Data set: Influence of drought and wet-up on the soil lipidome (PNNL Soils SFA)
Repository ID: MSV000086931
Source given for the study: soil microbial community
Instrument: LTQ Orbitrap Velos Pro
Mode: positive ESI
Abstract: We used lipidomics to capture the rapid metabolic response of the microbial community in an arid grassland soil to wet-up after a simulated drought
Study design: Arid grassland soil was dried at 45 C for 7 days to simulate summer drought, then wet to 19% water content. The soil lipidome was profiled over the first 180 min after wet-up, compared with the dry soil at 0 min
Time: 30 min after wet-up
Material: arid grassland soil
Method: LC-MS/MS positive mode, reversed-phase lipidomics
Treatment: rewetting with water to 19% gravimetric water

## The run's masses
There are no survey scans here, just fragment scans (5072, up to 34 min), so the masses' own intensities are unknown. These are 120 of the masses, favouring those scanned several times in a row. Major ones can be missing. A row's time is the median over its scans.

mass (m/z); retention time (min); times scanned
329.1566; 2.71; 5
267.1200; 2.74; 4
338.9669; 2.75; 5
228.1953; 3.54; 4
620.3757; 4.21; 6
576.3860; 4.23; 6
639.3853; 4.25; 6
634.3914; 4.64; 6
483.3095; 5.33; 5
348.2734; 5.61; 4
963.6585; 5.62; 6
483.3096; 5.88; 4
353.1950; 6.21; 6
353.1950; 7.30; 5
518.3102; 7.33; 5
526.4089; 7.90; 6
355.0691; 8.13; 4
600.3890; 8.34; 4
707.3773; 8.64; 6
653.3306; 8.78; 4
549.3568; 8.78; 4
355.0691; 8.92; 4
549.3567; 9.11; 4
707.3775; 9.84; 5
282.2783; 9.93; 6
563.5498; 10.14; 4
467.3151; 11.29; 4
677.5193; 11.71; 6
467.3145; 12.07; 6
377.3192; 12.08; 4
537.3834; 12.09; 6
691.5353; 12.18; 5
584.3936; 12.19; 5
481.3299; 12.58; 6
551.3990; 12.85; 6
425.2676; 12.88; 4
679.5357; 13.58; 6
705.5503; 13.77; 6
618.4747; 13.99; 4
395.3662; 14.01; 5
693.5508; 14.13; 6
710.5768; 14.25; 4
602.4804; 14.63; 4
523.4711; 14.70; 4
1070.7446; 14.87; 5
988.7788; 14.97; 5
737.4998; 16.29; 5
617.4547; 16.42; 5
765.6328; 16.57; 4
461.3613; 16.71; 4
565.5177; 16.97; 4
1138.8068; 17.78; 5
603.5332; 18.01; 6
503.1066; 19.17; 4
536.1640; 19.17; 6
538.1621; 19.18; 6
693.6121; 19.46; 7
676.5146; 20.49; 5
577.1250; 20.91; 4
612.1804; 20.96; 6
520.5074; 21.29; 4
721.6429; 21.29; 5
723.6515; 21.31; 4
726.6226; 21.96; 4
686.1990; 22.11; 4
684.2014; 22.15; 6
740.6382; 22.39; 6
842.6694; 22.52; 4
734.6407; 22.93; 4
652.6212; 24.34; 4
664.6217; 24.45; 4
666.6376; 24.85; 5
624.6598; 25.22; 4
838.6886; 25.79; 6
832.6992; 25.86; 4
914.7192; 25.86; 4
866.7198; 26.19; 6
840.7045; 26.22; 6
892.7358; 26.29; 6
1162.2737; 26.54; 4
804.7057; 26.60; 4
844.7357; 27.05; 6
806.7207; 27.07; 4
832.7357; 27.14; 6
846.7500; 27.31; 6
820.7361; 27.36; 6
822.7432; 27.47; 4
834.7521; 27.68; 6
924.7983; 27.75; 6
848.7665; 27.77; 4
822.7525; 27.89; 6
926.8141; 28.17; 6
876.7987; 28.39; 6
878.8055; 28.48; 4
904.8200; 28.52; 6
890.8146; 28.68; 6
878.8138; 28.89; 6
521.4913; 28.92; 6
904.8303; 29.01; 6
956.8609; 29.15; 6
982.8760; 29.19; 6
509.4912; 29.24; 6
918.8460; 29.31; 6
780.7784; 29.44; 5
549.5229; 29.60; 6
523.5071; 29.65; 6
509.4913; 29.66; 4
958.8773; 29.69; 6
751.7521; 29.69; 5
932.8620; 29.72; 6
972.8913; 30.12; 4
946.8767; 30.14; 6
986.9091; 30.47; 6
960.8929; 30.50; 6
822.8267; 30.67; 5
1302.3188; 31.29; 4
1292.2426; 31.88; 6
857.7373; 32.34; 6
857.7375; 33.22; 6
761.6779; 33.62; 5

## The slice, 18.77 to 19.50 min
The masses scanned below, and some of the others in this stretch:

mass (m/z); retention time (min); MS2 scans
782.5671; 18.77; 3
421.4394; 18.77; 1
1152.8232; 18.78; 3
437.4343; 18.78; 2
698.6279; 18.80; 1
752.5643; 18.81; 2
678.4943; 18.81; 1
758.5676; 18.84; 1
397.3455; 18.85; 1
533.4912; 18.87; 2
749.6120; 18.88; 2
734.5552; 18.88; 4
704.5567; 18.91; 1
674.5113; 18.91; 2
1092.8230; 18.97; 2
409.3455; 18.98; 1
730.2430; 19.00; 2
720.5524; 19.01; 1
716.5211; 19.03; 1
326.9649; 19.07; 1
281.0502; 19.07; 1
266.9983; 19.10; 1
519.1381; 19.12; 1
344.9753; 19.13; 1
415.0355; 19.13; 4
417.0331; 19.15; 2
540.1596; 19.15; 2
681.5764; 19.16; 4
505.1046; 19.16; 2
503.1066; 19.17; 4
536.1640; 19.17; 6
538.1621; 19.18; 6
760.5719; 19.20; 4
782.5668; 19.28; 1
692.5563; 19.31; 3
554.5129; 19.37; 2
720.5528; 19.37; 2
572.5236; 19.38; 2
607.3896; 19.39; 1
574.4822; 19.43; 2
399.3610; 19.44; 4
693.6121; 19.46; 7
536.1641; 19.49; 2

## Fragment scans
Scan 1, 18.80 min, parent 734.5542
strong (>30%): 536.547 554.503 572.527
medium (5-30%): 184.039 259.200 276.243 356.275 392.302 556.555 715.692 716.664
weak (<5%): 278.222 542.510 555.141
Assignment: A weak lead: HexCer 37:5;O2, C43H75NO8, [M+H]+. This scan alone may not settle the call. Confidence 0.61.
Assigned peaks: m/z 184.039 C11H6NO2+; m/z 276.243 C19H32O+•; m/z 554.503 C38H66O2+•; m/z 556.555 C39H72O+•

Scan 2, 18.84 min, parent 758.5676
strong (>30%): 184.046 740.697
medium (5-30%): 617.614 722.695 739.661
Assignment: Tentative composition C42H81NO8P+. This scan alone may not settle the call.

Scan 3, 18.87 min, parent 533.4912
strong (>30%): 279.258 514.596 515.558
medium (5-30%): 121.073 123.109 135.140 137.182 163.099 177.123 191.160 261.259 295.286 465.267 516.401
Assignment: Tentative composition C35H65O3+. This scan alone may not settle the call. Some main peaks are unassigned, so the spectrum may be mixed.

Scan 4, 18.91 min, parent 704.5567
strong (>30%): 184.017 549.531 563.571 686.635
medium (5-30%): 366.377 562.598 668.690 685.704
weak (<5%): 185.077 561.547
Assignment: Tentative composition C39H79NO7P+. This scan alone may not settle the call.

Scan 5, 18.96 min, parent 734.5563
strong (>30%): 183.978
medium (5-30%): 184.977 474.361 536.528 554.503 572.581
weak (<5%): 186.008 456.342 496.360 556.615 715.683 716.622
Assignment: Tentative composition C43H76NO8+. This scan alone may not settle the call. Some main peaks are unassigned, so the spectrum may be mixed.

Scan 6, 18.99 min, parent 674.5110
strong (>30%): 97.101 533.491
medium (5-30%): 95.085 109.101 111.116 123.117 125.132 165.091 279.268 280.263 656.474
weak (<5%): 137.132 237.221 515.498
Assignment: C37H73NO7P+; most likely C37H72NO7P as [M+H]+. No structure assigned. Confidence 0.80. Class: Glycerophospholipids.
Assigned peaks: m/z 95.085 C7H11+; m/z 97.101 C7H13+; m/z 109.101 C8H13+; m/z 111.116 C8H15+; m/z 123.117 C9H15+; m/z 125.132 C9H17+; m/z 137.132 C10H17+; m/z 165.091 C10H13O2+; m/z 237.221 C16H29O+; m/z 279.268 C19H35O+; m/z 280.263 C18H34NO+; m/z 533.491 C35H65O3+

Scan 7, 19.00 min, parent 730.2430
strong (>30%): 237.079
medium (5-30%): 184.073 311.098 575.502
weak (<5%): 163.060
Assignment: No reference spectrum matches. Formula candidates: C34H40N3O15+, score 0.14.

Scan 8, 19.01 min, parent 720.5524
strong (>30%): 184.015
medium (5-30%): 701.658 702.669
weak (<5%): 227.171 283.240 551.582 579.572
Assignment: A weak lead: PE 34:0, C39H78NO8P, [M+H]+. This scan alone may not settle the call. Confidence 0.66.
Assigned peaks: m/z 184.015 C7H7NO3P+; m/z 283.240 C21H31+

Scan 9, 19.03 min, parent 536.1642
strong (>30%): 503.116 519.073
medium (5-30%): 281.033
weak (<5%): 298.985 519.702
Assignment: Likely siloxane background ion. This scan alone may not settle the call. Confidence 0.93.

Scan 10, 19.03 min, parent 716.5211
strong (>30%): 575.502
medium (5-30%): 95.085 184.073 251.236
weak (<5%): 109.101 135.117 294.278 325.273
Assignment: Ion formula C39H75NO8P+; adduct and structure open. Confidence 1.00. Class: Glycerophospholipids.
Assigned peaks: m/z 95.085 C7H11+; m/z 184.073 C5H15NO4P+; m/z 251.236 C17H31O+; m/z 325.273 C20H37O3+; m/z 575.502 C37H67O4+

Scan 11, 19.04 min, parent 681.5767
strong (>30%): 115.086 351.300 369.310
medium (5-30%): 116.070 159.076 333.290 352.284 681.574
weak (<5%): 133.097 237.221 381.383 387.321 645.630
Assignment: [M+H]+ of C40H76N2O6; a weak lead is CCCCCCCCCCCCCC(CC(=O)NC(CCCN)C(=O)O)OC(=O)CC(O)CCCCCCCC1CC1CCCCCC or something close to it. Confidence 0.52. Class: Carboxylic acids and derivatives.
Assigned peaks: m/z 115.086 C5H11N2O+; m/z 116.070 C5H10NO2+; m/z 133.097 C5H13N2O2+; m/z 159.076 C6H11N2O3+; m/z 333.290 C21H37N2O+; m/z 351.300 C21H39N2O2+; m/z 352.284 C21H38NO3+; m/z 369.310 C21H41N2O3+; m/z 681.574 precursor
Structure candidates for C40H76N2O6 [M+H]+, most likely first: CCCCCCCCCCCCCC(CC(=O)NC(CCCN)C(=O)O)OC(=O)CC(O)CCCCCCCC1CC1CCCCCC 34%; CCCCCCCCCCCCCC(CC(=O)NC(CCCN)C(=O)O)OC(=O)C(O)CCCCCCCCC1CC1CCCCCC 23%; none of these 43%

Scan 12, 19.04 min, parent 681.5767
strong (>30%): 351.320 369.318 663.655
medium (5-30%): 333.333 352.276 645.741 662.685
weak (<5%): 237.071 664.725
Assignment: Ion formula C40H77N2O6+; adduct and structure open. This scan alone may not settle the call. Some main peaks are unassigned, so the spectrum may be mixed.

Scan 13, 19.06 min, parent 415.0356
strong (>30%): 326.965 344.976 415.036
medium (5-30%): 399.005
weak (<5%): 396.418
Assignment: Likely inorganic or metal-containing ion. Confidence 0.80.

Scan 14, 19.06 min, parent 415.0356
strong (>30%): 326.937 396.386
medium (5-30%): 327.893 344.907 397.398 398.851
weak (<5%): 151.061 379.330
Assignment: Likely inorganic or metal-containing ion. This scan alone may not settle the call. Confidence 0.78.

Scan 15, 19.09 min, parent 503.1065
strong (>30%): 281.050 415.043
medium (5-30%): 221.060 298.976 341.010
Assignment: Likely siloxane background ion. Confidence 0.95.

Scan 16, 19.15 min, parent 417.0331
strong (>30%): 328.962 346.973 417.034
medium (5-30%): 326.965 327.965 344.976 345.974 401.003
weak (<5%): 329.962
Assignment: Likely inorganic or metal-containing ion. Confidence 0.80.

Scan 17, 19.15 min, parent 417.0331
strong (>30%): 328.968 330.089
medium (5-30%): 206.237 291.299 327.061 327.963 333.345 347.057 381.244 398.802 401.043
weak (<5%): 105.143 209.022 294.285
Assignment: Likely inorganic or metal-containing ion. This scan alone may not settle the call. Confidence 0.78.

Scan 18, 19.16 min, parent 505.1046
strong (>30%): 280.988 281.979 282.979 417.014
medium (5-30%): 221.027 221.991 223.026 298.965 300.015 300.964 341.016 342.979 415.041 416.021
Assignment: Likely siloxane background ion. This scan alone may not settle the call. Confidence 0.93.

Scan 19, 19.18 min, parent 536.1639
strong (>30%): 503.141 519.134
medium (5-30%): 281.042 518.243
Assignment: Likely siloxane background ion. This scan alone may not settle the call. Confidence 0.93.

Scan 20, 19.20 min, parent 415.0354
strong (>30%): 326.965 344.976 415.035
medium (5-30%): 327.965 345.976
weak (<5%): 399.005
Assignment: Likely inorganic or metal-containing ion. Confidence 0.80.

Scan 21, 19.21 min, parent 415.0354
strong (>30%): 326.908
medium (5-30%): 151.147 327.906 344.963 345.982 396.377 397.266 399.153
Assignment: Likely inorganic or metal-containing ion. This scan alone may not settle the call. Confidence 0.78.

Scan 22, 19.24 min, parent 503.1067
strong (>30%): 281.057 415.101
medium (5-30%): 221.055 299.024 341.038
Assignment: Likely siloxane background ion. This scan alone may not settle the call. Confidence 0.93.

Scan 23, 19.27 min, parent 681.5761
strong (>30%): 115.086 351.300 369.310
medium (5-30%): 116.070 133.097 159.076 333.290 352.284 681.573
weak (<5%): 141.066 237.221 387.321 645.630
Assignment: [M+H]+ of C40H76N2O6; a weak lead is CCCCCCCCCCCCCC(CC(=O)NC(CCCN)C(=O)O)OC(=O)CC(O)CCCCCCCC1CC1CCCCCC or something close to it. Confidence 0.52. Class: Carboxylic acids and derivatives.
Assigned peaks: m/z 115.086 C5H11N2O+; m/z 116.070 C5H10NO2+; m/z 133.097 C5H13N2O2+; m/z 159.076 C6H11N2O3+; m/z 237.221 C16H29O+; m/z 333.290 C21H37N2O+; m/z 351.300 C21H39N2O2+; m/z 352.284 C21H38NO3+; m/z 369.310 C21H41N2O3+; m/z 681.573 precursor
Structure candidates for C40H76N2O6 [M+H]+, most likely first: CCCCCCCCCCCCCC(CC(=O)NC(CCCN)C(=O)O)OC(=O)CC(O)CCCCCCCC1CC1CCCCCC 34%; CCCCCCCCCCCCCC(CC(=O)NC(CCCN)C(=O)O)OC(=O)C(O)CCCCCCCCC1CC1CCCCCC 23%; none of these 43%

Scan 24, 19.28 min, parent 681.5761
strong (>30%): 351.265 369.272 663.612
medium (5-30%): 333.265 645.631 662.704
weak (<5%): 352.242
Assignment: Ion formula C40H77N2O6+; adduct and structure open. This scan alone may not settle the call.

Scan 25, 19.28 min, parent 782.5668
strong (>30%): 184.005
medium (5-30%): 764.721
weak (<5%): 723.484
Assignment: Tentative composition C44H81NO8P+. This scan alone may not settle the call. Some main peaks are unassigned, so the spectrum may be mixed.

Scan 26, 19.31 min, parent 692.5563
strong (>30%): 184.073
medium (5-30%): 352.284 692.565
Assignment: ether phosphatidylcholine; PC O-30:0; C38H78NO7P; [M+H]+. Sum composition; the individual chains are not resolved.
Assigned peaks: m/z 184.073 C5H15NO4P+; m/z 352.284 C21H38NO3+; m/z 692.565 precursor

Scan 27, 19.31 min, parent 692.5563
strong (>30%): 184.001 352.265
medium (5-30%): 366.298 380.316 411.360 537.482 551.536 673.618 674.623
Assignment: A weak lead: PE O-33:0, C38H78NO7P, [M+H]+. Confidence 0.57.
Assigned peaks: m/z 184.001 C3H7NO6P+; m/z 366.298 C22H40NO3+; m/z 380.316 C23H42NO3+; m/z 551.536 C36H71O3+

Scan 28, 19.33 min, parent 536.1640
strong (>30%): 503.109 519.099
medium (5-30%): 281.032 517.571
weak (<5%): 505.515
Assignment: Likely siloxane background ion. This scan alone may not settle the call. Confidence 0.93.

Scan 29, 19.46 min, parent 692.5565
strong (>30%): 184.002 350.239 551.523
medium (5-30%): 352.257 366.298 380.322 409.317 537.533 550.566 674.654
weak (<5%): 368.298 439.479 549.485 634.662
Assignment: Tentative composition C38H79NO7P+. This scan alone may not settle the call.

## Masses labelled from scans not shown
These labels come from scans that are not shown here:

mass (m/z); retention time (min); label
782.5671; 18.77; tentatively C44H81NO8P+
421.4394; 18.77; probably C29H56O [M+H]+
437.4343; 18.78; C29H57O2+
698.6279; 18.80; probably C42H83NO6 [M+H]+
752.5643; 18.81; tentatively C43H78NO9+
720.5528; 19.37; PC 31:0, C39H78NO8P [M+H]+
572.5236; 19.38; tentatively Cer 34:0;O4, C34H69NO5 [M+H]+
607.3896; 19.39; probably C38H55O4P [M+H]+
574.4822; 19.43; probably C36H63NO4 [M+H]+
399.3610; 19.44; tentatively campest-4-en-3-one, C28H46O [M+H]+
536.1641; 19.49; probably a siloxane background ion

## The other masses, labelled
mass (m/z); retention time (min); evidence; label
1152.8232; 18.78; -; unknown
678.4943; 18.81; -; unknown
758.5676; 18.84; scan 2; tentatively C42H81NO8P+
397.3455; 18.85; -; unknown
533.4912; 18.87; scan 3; tentatively C35H65O3+ (the spectrum may be mixed)
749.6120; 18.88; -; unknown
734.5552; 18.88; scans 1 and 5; tentatively HexCer 37:5;O2, C43H75NO8 [M+H]+
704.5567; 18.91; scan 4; tentatively C39H79NO7P+
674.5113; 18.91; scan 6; probably C37H72NO7P [M+H]+
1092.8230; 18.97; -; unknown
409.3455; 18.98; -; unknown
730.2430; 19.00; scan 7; unknown
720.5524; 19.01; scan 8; tentatively PE 34:0, C39H78NO8P [M+H]+
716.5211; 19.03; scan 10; C39H75NO8P+
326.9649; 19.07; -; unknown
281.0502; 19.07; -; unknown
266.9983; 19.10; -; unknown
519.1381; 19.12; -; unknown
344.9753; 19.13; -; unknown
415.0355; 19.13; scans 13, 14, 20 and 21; probably an inorganic or metal-containing ion
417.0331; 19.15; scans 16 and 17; probably an inorganic or metal-containing ion
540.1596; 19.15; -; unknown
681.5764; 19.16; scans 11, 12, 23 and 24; tentatively CCCCCCCCCCCCCC(CC(=O)NC(CCCN)C(=O)O)OC(=O)CC(O)CCCCCCCC1CC1CCCCCC or an isomer, C40H76N2O6 [M+H]+
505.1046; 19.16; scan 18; probably a siloxane background ion
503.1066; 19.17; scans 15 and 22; probably a siloxane background ion
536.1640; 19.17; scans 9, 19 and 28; probably a siloxane background ion
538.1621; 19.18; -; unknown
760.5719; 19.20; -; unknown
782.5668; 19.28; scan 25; tentatively C44H81NO8P+ (the spectrum may be mixed)
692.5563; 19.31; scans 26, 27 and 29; PC O-30:0, C38H78NO7P [M+H]+
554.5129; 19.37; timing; probably [M+H-H2O]+ of the molecule that gives 572.5236 (tentatively Cer 34:0;O4)
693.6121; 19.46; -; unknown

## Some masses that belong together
- At 19.38 min, 2 masses probably come from one molecule, tentatively Cer 34:0;O4 (C34H69NO5): 572.5236 [M+H]+ and 554.5129 [M+H-H2O]+.